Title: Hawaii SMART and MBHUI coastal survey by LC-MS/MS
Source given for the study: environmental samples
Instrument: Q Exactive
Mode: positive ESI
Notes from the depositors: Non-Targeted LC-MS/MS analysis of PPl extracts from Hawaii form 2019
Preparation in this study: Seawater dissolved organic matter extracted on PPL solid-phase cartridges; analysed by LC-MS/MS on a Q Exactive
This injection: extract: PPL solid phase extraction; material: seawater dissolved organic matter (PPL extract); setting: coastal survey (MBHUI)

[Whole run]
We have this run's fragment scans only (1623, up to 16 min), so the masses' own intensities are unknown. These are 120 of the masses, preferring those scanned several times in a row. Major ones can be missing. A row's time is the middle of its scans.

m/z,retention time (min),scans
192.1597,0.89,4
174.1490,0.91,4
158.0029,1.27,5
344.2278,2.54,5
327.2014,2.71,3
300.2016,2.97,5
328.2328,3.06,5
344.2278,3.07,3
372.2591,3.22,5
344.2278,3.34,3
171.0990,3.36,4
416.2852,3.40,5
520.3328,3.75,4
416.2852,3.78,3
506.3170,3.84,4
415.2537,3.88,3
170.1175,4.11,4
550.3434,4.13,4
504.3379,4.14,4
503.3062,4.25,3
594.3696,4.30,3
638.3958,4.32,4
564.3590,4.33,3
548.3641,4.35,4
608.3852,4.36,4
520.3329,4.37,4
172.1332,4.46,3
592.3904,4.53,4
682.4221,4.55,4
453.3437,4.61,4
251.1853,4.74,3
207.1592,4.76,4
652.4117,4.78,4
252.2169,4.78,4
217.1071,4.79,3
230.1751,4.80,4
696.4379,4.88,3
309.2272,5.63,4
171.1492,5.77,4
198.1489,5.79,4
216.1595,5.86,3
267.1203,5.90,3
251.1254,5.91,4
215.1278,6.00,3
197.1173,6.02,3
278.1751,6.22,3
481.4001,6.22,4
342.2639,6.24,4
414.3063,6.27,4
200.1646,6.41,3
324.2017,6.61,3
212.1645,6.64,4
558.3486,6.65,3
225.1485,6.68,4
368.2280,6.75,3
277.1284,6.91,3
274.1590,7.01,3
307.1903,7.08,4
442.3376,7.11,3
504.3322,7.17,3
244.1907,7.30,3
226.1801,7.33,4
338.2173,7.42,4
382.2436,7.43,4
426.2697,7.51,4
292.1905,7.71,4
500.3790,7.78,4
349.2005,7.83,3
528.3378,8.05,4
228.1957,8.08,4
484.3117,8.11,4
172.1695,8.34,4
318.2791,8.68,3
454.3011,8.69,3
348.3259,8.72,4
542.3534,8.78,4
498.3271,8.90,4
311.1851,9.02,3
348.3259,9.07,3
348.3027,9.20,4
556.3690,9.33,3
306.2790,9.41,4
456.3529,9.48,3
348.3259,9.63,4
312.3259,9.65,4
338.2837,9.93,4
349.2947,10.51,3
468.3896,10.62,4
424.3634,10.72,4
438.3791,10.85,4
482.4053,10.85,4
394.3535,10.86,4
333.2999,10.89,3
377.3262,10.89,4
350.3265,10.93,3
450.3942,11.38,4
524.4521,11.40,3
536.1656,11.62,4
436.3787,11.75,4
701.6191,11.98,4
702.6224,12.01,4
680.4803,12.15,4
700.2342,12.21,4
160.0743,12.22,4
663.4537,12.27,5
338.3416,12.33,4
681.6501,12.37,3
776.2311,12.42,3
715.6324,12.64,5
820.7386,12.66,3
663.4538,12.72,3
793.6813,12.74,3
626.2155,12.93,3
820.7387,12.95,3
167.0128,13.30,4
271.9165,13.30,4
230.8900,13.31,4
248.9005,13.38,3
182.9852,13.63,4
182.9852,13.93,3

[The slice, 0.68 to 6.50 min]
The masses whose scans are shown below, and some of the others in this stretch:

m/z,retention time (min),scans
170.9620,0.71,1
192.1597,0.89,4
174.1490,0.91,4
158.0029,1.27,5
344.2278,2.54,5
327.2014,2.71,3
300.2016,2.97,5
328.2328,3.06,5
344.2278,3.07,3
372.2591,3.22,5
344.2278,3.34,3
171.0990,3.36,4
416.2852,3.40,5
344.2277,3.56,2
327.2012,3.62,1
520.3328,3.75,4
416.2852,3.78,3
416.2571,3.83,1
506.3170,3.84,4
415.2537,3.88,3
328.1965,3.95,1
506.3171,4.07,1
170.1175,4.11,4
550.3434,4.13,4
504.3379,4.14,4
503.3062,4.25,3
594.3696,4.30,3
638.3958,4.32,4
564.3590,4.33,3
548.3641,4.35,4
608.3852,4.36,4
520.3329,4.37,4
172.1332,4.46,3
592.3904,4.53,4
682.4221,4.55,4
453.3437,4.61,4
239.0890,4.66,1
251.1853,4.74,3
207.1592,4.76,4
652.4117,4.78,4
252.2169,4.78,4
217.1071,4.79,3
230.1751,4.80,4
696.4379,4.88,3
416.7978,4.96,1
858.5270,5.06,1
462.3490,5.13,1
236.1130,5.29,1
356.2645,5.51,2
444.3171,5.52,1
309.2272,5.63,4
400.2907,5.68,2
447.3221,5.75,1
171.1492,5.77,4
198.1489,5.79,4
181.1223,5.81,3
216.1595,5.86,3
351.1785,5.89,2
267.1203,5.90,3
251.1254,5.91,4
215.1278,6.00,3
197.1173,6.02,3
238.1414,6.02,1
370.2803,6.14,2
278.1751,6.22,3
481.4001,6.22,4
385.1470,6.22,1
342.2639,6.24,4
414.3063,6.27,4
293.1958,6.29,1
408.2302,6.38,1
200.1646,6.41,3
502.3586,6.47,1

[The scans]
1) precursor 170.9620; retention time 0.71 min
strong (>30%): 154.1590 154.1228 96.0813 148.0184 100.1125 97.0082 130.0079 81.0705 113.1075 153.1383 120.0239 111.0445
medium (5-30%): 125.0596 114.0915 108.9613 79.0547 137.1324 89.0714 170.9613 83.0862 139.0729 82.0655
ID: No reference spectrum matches. No confident formula.

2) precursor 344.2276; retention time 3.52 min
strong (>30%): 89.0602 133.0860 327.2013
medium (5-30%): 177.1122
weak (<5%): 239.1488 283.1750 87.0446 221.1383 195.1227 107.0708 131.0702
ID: heptaethylene glycol, OCCOCCOCCOCCOCCOCCOCCO; C14H30O8, [M+NH4]+. No standard was run.
Assigned peaks: 89.0602 C4H9O2+ from *CCOCCO; 133.0860 C6H13O3+ from *CCOCCOCCO; 177.1122 C8H17O4+ from *CCOCCOCCOCCO; 327.2013 C14H31O8+ loss of NH3
Possible structures for C14H30O8 [M+NH4]+ (probability): heptaethylene glycol, OCCOCCOCCOCCOCCOCCOCCO, p=0.96; something else, p=0.04

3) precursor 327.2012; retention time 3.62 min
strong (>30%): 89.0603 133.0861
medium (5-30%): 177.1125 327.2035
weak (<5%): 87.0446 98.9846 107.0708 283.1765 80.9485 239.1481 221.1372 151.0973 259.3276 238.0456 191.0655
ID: Comes out with scan 2, and together they fit one molecule, C14H30O8, as [M+NH4]+ there and [M+H]+ here. The ion is then C14H31O8+.
Assigned peaks: 87.0446 C4H7O2+; 89.0603 C4H9O2+; 133.0861 C6H13O3+; 177.1125 C8H17O4+; 327.2035 C14H31O8+ (precursor)

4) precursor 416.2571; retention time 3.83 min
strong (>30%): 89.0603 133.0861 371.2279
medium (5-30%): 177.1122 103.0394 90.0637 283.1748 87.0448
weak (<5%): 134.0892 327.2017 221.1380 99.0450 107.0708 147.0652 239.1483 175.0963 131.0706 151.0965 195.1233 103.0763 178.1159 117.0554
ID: Likely Nonaethylene glycol, OCCOCCOCCOCCOCCOCCOCCOCCOCCO (C18H38O10, [M+H]+). The selected precursor is its M+1 isotope peak.

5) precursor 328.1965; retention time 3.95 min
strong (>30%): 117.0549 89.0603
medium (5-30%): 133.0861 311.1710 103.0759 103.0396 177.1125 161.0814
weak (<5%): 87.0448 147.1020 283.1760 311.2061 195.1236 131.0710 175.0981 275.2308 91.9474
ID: Likely formula C13H26O8 ([M+NH4]+, ion C13H30NO8+).
Assigned peaks: 87.0448 C4H7O2+; 89.0603 C4H9O2+; 103.0396 C4H7O3+; 103.0759 C5H11O2+; 117.0549 C5H9O3+; 133.0861 C6H13O3+; 161.0814 C7H13O4+; 177.1125 C8H17O4+; 311.1710 C13H27O8+ loss of NH3
Possible structures for C13H26O8 [M+NH4]+ (probability): O=COCCOCCOCCOCCOCCOCCO, p=0.45; COC(=O)COCCOCCOCCOCCOCCO, p=0.11; something else, p=0.44

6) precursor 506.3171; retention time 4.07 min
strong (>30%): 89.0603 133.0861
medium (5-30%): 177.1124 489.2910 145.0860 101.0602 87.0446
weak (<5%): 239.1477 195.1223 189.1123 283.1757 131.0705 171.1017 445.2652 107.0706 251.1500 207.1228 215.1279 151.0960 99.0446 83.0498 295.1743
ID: Level 3: related to the [M+NH4]+ ion of undecaethylene glycol, OCCOCCOCCOCCOCCOCCOCCOCCOCCOCCOCCO, with -CH2 (-14.0157 Da). 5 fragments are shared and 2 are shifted. Formula C21H44O12, [M+NH4]+. Suggests one CH2 fewer (demethylated form or lower homolog). The link is tentative.
Assigned peaks: 87.0446 C4H7O2+; 89.0603 C4H9O2+; 131.0705 C6H11O3+; 133.0861 C6H13O3+; 177.1124 C8H17O4+; 207.1228 C9H19O5+; 489.2910 C21H45O12+ loss of NH3

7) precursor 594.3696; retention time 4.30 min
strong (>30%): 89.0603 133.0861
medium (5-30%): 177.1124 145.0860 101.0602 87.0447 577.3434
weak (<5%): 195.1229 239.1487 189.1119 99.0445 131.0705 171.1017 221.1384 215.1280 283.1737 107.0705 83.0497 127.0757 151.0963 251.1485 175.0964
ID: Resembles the [M+NH4]+ spectrum of dodecaethylene glycol (OCCOCCOCCOCCOCCOCCOCCOCCOCCOCCOCCOCCO, m/z 564.3590); the precursor differs by +CH2O. (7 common, 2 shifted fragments) Likely C25H52O14, observed as [M+NH4]+. The formula is firmer than the structure.
Assigned peaks: 87.0447 C4H7O2+; 89.0603 C4H9O2+; 131.0705 C6H11O3+; 133.0861 C6H13O3+; 175.0964 C8H15O4+; 177.1124 C8H17O4+; 221.1384 C10H21O5+; 577.3434 C25H53O14+ loss of NH3

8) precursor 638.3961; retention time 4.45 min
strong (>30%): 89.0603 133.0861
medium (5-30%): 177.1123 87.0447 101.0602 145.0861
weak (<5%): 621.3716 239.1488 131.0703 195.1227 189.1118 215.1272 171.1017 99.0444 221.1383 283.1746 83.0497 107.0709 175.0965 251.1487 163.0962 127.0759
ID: Likely formula C27H56O15 ([M+NH4]+, ion C27H60NO15+). Likely class: Glycerolipids.
Assigned peaks: 87.0447 C4H7O2+; 89.0603 C4H9O2+; 101.0602 C5H9O2+; 133.0861 C6H13O3+; 145.0861 C7H13O3+; 177.1123 C8H17O4+; 621.3716 C27H57O15+ loss of NH3
Possible structures for C27H56O15 [M+NH4]+ (probability): OCCOCCOCCOCCOCCOCCOCCOCCOCCOCCOCCOCOCCOCCO, p=0.11; OCCOCCOCCOCCOCCOCCOCC(O)COCCOCCOCCOCCOCCOCCO (in silico), p=0.10; something else, p=0.79

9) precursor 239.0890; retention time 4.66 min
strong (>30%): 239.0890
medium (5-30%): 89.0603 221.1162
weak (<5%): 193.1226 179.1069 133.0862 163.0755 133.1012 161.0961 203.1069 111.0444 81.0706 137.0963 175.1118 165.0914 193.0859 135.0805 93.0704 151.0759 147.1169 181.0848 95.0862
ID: The ion is C10H16NaO5+. This ion alone may not settle the call.
Assigned peaks: 81.0706 C6H9+; 89.0603 C4H9O2+; 93.0704 C7H9+; 95.0862 C7H11+; 111.0444 C6H7O2+; 133.0862 C6H13O3+; 135.0805 C9H11O+; 137.0963 C9H13O+; 151.0759 C9H11O2+; 163.0755 C10H11O2+; 165.0914 C10H13O2+; 181.0848 C8H14NaO3+ loss of C2H2O2; 239.0890 C10H16NaO5+ (precursor)

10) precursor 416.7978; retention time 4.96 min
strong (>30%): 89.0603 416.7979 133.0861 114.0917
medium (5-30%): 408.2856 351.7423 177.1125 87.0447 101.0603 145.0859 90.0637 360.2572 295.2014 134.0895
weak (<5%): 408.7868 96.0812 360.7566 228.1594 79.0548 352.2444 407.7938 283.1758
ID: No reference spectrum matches. No confident formula. By mass alone: 133.0861 C6H13O3+, 114.0917 C6H12NO+, 101.0603 C5H9O2+, 89.0603 C4H9O2+, 87.0447 C4H7O2+. Commonly read as 133.0861 (polyethylene glycol unit), 89.0603 (polyethylene glycol unit), though other structures fit.

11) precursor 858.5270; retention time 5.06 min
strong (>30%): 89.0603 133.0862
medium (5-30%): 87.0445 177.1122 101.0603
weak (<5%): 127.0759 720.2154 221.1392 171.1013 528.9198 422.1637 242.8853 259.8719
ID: Ion formula probably C37H80NO20+.
Assigned peaks: 87.0445 C4H7O2+; 89.0603 C4H9O2+; 101.0603 C5H9O2+; 127.0759 C7H11O2+; 133.0862 C6H13O3+; 171.1013 C9H15O3+; 177.1122 C8H17O4+; 221.1392 C10H21O5+

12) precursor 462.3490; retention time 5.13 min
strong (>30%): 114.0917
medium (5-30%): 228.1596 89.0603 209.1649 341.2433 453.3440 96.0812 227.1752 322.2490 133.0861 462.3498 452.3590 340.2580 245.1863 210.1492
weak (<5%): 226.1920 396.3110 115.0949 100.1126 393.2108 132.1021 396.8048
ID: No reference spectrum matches. No confident formula. By mass alone: 133.0861 C6H13O3+, 114.0917 C6H12NO+, 96.0812 C6H10N+, 89.0603 C4H9O2+. Commonly read as 89.0603 (polyethylene glycol unit), though other structures fit.

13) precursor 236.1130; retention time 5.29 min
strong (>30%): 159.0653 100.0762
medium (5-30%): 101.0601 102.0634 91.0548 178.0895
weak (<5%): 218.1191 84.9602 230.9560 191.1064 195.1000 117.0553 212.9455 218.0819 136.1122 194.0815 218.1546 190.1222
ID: The ion is C9H18NO6+.
Assigned peaks: 91.0548 C7H7+; 101.0601 C5H9O2+; 159.0653 C7H11O4+ loss of C2H7NO2

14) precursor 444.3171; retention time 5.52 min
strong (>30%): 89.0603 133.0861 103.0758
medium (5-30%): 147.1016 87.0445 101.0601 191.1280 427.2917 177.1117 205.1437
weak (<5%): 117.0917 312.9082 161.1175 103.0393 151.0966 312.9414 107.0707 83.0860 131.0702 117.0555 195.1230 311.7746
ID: Likely formula C20H42O9 ([M+NH4]+, ion C20H46NO9+).
Assigned peaks: 87.0445 C4H7O2+; 89.0603 C4H9O2+; 101.0601 C5H9O2+; 103.0393 C4H7O3+; 103.0758 C5H11O2+; 117.0917 C6H13O2+; 133.0861 C6H13O3+; 147.1016 C7H15O3+; 161.1175 C8H17O3+; 177.1117 C8H17O4+; 191.1280 C9H19O4+; 205.1437 C10H21O4+; 427.2917 C20H43O9+ loss of NH3

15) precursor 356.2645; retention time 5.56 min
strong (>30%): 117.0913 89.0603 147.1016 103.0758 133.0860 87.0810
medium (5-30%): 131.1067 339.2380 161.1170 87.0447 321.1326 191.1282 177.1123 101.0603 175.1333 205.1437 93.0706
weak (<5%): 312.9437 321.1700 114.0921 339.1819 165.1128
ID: Likely formula C16H34O7 ([M+NH4]+, ion C16H38NO7+).
Assigned peaks: 87.0447 C4H7O2+; 87.0810 C5H11O+; 89.0603 C4H9O2+; 93.0706 C7H9+; 101.0603 C5H9O2+; 103.0758 C5H11O2+; 117.0913 C6H13O2+; 131.1067 C7H15O2+; 133.0860 C6H13O3+; 147.1016 C7H15O3+; 161.1170 C8H17O3+; 175.1333 C9H19O3+; 177.1123 C8H17O4+; 191.1282 C9H19O4+; 339.2380 C16H35O7+ loss of NH3
Possible structures for C16H34O7 [M+NH4]+ (probability): CCCOCCOCCOCCOCCOCCOCCOC, p=0.26; COCCOCCOCCOCCOCCOCCOC(C)C, p=0.12; something else, p=0.62

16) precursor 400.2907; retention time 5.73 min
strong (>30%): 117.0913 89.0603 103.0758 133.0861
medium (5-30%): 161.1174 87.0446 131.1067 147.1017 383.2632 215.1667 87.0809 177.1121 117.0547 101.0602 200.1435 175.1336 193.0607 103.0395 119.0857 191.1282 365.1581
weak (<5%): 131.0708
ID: Likely formula C18H38O8 ([M+NH4]+, ion C18H42NO8+). Likely class: Organooxygen compounds.
Assigned peaks: 87.0446 C4H7O2+; 87.0809 C5H11O+; 89.0603 C4H9O2+; 101.0602 C5H9O2+; 103.0395 C4H7O3+; 103.0758 C5H11O2+; 117.0547 C5H9O3+; 117.0913 C6H13O2+; 119.0857 C9H11+; 131.0708 C6H11O3+; 131.1067 C7H15O2+; 133.0861 C6H13O3+; 147.1017 C7H15O3+; 161.1174 C8H17O3+; 175.1336 C9H19O3+; 177.1121 C8H17O4+; 191.1282 C9H19O4+; 200.1435 C14H18N+; 215.1667 C15H21N+•
Possible structures for C18H38O8 [M+NH4]+ (probability): CCCOCCOCCOCCOCCOCCOCCOCCOC, p=0.34; COCCOCCOCCOCCOCCOCCOCCOC(C)C, p=0.05; something else, p=0.61

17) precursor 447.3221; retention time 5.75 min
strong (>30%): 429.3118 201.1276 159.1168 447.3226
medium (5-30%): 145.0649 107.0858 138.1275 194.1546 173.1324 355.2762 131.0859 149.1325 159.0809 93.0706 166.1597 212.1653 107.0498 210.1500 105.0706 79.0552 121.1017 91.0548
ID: The ion is C26H43N2O4+.
Assigned peaks: 79.0552 C6H7+; 91.0548 C7H7+; 93.0706 C7H9+; 105.0706 C8H9+; 107.0498 C7H7O+; 107.0858 C8H11+; 121.1017 C9H13+; 131.0859 C10H11+; 138.1275 C9H16N+; 145.0649 C10H9O+; 149.1325 C11H17+; 159.0809 C11H11O+; 159.1168 C12H15+; 166.1597 C11H20N+; 173.1324 C13H17+; 194.1546 C12H20NO+; 201.1276 C14H17O+; 210.1500 C12H20NO2+; 212.1653 C12H22NO2+; 355.2762 C23H35N2O+ loss of C3H8O3; 429.3118 C26H41N2O3+ loss of H2O; 447.3226 C26H43N2O4+ (precursor)

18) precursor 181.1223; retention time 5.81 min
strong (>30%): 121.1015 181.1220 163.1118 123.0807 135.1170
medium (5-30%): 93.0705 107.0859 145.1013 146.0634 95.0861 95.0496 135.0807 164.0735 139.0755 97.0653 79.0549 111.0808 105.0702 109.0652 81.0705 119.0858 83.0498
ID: The ion is C11H17O2+.
Assigned peaks: 79.0549 C6H7+; 81.0705 C6H9+; 83.0498 C5H7O+ loss of C6H10O; 93.0705 C7H9+ loss of C4H8O2; 95.0496 C6H7O+ loss of C5H10O; 95.0861 C7H11+ loss of C4H6O2; 97.0653 C6H9O+ loss of C5H8O; 105.0702 C8H9+ loss of C3H8O2; 107.0859 C8H11+ loss of C3H6O2; 109.0652 C7H9O+ loss of C4H8O; 111.0808 C7H11O+ loss of C4H6O; 119.0858 C9H11+ loss of C2H6O2; 121.1015 C9H13+ loss of C2H4O2; 123.0807 C8H11O+ loss of C3H6O; 135.0807 C9H11O+ loss of C2H6O; 135.1170 C10H15+ loss of CH2O2; 139.0755 C8H11O2+ loss of C3H6; 145.1013 C11H13+ loss of 2 H2O; 163.1118 C11H15O+ loss of H2O; 181.1220 C11H17O2+ (precursor)

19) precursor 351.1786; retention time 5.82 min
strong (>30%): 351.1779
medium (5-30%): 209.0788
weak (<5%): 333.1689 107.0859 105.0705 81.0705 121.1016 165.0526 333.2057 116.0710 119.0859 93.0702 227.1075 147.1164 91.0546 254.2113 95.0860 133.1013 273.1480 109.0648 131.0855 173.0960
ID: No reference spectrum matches. No confident formula. Losses from the precursor: H2O to 333.1689. By mass alone: 133.1013 C10H13+, 131.0855 C10H11+, 121.1016 C9H13+, 119.0859 C9H11+, 116.0710 C5H10NO2+, 109.0648 C7H9O+, 107.0859 C8H11+, 105.0705 C8H9+, 95.0860 C7H11+, 93.0702 C7H9+, 91.0546 C7H7+, 81.0705 C6H9+.

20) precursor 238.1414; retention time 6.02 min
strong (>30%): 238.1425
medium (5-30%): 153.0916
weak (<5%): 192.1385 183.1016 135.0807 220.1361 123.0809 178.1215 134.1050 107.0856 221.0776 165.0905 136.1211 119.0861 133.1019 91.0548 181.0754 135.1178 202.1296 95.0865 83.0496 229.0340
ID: Likely formula C11H21NO3 ([M+Na]+, ion C11H21NNaO3+). This ion alone may not settle the call.
Assigned peaks: 83.0496 C5H7O+; 91.0548 C7H7+; 95.0865 C7H11+; 107.0856 C8H11+; 119.0861 C9H11+; 123.0809 C8H11O+; 133.1019 C10H13+; 135.0807 C9H11O+; 135.1178 C10H15+; 153.0916 C9H13O2+; 165.0905 C10H13O2+; 178.1215 C9H17NNaO+ loss of C2H4O2; 183.1016 C10H15O3+; 238.1425 C11H21NNaO3+ (precursor)

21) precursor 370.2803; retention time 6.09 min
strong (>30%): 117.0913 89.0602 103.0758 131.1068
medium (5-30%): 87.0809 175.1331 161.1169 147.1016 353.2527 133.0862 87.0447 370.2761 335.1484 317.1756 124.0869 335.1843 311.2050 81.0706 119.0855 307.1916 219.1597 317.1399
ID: Likely formula C17H36O7 ([M+NH4]+, ion C17H40NO7+).
Assigned peaks: 81.0706 C6H9+; 87.0447 C4H7O2+; 87.0809 C5H11O+; 89.0602 C4H9O2+; 103.0758 C5H11O2+; 117.0913 C6H13O2+; 119.0855 C9H11+; 131.1068 C7H15O2+; 133.0862 C6H13O3+; 147.1016 C7H15O3+; 161.1169 C8H17O3+; 175.1331 C9H19O3+
Possible structures for C17H36O7 [M+NH4]+ (probability): CCCOCCOCCOCCOCCOCCOCCOCC, p=0.28; something else, p=0.72

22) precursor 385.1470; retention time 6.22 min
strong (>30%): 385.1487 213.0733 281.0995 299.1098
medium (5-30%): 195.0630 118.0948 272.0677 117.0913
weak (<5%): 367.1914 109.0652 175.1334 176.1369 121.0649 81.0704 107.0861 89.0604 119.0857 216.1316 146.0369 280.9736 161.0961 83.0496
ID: Likely formula C16H26O9 ([M+Na]+, ion C16H26NaO9+).
Assigned peaks: 81.0704 C6H9+; 83.0496 C5H7O+; 89.0604 C4H9O2+; 107.0861 C8H11+; 109.0652 C7H9O+; 117.0913 C6H13O2+; 119.0857 C9H11+; 121.0649 C8H9O+; 161.0961 C11H13O+; 175.1334 C9H19O3+; 195.0630 C8H12NaO4+; 213.0733 C8H14NaO5+; 281.0995 C12H18NaO6+; 385.1487 C16H26NaO9+ (precursor)
Possible structures for C16H26O9 [M+Na]+ (probability): CC(O)CC(=O)OC(C)CC(=O)OC(C)CC(=O)OC(C)CC(=O)O, p=0.46; CCC(O)C(=O)OC(CC)C(=O)OC(CC)C(=O)OC(CC)C(=O)O, p=0.04; something else, p=0.50

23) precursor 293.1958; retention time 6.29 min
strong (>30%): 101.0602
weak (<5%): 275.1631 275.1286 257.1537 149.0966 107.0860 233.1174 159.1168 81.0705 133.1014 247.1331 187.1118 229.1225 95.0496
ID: Likely formula C14H28O6 ([M+H]+, ion C14H29O6+).
Assigned peaks: 101.0602 C5H9O2+
Possible structures for C14H28O6 [M+H]+ (probability): CCC(=O)OCCOCCOCCOCCOC(C)C (in silico), p=0.05; CC(=O)OCC(C)OCC(C)OCC(C)OCC(C)O (in silico), p=0.04; CC(=O)OC(C)COC(C)COC(C)COC(C)CO (in silico), p=0.03; something else, p=0.88

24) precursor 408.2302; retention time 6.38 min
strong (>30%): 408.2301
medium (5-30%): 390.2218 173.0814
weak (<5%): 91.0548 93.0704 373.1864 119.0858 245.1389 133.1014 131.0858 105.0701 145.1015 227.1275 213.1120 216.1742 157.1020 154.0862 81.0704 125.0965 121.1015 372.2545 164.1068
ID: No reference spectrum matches. Candidate ion formulas, none certain: C22H35NO4P+ 0.36. Losses from the precursor: H2O to 390.2218, HCl to 372.2545. By mass alone: 173.0814 C8H13O4+, 157.1020 C12H13+, 145.1015 C11H13+, 133.1014 C10H13+, 131.0858 C10H11+, 125.0965 C8H13O+, 121.1015 C9H13+, 119.0858 C9H11+, 105.0701 C8H9+, 93.0704 C7H9+, 91.0548 C7H7+, 81.0704 C6H9+. Commonly read as 91.0548 (benzyl or tropylium), though other structures fit.

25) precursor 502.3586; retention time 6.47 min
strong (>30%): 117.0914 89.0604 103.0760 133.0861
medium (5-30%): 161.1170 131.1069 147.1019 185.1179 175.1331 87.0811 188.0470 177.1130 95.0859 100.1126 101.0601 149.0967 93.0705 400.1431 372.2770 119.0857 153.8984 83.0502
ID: Likely formula C23H48O10 ([M+NH4]+, ion C23H52NO10+).
Assigned peaks: 83.0502 C5H7O+; 87.0811 C5H11O+; 89.0604 C4H9O2+; 93.0705 C7H9+; 95.0859 C7H11+; 101.0601 C5H9O2+; 103.0760 C5H11O2+; 117.0914 C6H13O2+; 119.0857 C9H11+; 131.1069 C7H15O2+; 133.0861 C6H13O3+; 147.1019 C7H15O3+; 149.0967 C10H13O+; 161.1170 C8H17O3+; 175.1331 C9H19O3+; 177.1130 C8H17O4+; 185.1179 C10H17O3+; 372.2770 C20H38NO5+
Possible structures for C23H48O10 [M+NH4]+ (probability): CCCOCCOCCOCCOCCOCCOCCOCCOCCOCCOCC, p=0.20; CCOCCOCCOCCOCCOCCOCCOCCOCCOCCOC(C)C, p=0.14; CCCCOCCOCCOCCOCCOCCOCCOCCOCCOCCOC, p=0.06; something else, p=0.60

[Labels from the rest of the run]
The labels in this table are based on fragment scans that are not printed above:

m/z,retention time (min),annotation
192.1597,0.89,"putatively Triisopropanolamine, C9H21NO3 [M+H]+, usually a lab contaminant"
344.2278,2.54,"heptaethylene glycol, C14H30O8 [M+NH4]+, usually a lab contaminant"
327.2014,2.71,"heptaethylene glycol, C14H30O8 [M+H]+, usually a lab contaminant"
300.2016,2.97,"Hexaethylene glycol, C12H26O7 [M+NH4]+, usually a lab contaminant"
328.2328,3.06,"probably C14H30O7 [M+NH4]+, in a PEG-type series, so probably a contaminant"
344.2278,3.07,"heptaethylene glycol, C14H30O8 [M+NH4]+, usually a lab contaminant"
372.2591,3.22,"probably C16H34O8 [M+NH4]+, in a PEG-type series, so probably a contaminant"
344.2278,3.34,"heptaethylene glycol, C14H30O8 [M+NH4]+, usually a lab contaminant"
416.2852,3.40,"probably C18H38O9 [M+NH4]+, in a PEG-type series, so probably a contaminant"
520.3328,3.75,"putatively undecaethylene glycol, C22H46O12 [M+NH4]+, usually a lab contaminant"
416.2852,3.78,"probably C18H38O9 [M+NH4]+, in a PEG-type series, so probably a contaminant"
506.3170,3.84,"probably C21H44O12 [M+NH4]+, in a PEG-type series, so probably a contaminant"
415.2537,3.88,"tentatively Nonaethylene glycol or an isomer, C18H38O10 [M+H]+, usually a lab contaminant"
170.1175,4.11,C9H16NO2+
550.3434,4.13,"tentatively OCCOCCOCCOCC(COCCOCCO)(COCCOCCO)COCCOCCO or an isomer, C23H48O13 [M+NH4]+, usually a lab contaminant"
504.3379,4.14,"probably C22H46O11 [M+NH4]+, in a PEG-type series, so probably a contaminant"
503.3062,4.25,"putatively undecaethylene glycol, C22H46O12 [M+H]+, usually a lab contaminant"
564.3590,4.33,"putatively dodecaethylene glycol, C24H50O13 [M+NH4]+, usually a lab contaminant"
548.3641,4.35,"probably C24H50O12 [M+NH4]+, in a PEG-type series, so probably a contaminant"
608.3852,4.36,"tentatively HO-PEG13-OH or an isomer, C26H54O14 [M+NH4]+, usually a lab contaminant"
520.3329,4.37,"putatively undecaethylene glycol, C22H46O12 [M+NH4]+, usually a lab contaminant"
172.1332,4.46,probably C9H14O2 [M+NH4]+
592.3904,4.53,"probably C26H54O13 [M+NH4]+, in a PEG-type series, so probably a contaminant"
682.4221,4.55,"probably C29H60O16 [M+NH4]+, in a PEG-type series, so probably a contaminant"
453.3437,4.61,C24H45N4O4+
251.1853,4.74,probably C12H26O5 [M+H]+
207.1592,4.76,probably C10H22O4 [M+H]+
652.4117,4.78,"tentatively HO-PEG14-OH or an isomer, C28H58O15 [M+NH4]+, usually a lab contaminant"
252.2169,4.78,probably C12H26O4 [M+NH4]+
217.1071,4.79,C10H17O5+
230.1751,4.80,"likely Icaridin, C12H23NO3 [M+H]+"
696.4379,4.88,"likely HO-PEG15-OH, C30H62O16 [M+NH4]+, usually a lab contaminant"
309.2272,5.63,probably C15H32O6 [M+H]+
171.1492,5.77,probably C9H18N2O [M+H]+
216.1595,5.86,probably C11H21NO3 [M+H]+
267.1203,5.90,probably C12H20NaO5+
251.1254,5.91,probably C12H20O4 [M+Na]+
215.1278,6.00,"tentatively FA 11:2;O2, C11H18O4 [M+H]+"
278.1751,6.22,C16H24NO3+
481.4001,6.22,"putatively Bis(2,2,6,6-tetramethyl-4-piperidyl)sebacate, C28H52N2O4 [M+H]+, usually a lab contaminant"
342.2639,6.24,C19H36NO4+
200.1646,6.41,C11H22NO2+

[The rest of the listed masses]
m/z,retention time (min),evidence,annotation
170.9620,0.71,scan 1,unknown
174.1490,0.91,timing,"probably [M+H-H2O]+ of the molecule that gives 192.1597 (putatively Triisopropanolamine), usually a lab contaminant"
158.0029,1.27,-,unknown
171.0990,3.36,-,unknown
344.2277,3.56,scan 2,"heptaethylene glycol, C14H30O8 [M+NH4]+, usually a lab contaminant"
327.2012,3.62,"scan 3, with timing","probably [M+H]+ of the molecule that gives 344.2277 (heptaethylene glycol), usually a lab contaminant"
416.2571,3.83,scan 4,perhaps an isotope peak of C18H39O10+
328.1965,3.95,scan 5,probably C13H26O8 [M+NH4]+
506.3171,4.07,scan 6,"probably C21H44O12 [M+NH4]+, in a PEG-type series, so probably a contaminant"
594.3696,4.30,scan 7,"probably C25H52O14 [M+NH4]+, in a PEG-type series, so probably a contaminant"
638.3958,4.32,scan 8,"probably C27H56O15 [M+NH4]+, in a PEG-type series, so probably a contaminant"
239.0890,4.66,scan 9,probably C10H16NaO5+
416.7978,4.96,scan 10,unknown
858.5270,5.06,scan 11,tentatively C37H80NO20+
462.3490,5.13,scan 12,unknown
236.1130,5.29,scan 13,C9H18NO6+
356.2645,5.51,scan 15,probably C16H34O7 [M+NH4]+
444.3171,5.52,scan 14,probably C20H42O9 [M+NH4]+
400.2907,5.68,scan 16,probably C18H38O8 [M+NH4]+
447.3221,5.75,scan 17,C26H43N2O4+
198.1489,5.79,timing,probably [M+H-H2O]+ of the molecule that gives 216.1595 (C11H21NO3)
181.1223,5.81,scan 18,C11H17O2+
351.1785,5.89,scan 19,unknown
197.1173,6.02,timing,probably [M+H-H2O]+ of the molecule that gives 215.1278 (tentatively FA 11:2;O2)
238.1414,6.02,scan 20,probably C11H21NO3 [M+Na]+
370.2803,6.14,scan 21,"probably C17H36O7 [M+NH4]+, in a PEG-type series, so probably a contaminant"
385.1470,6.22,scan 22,probably C16H26O9 [M+Na]+
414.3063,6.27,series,"likely a PEG-type polymer or detergent, one of a series with steps of C2H4O"
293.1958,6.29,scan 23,probably C14H28O6 [M+H]+
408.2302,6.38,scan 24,unknown
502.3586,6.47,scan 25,"probably C23H48O10 [M+NH4]+, in a PEG-type series, so probably a contaminant"

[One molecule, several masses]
- At 0.89 min, 2 masses probably come from one molecule, putatively Triisopropanolamine (C9H21NO3), usually a lab contaminant: 192.1597 [M+H]+ and 174.1490 [M+H-H2O]+.
- At 3.56 min, 2 masses probably come from one molecule, heptaethylene glycol (C14H30O8), usually a lab contaminant: 344.2277 [M+NH4]+ and 327.2012 [M+H]+.
- At 5.86 min, 2 masses probably come from one molecule, C11H21NO3: 216.1595 [M+H]+ and 198.1489 [M+H-H2O]+.
- At 6.00 min, 2 masses probably come from one molecule, tentatively FA 11:2;O2 (C11H18O4): 215.1278 [M+H]+ and 197.1173 [M+H-H2O]+.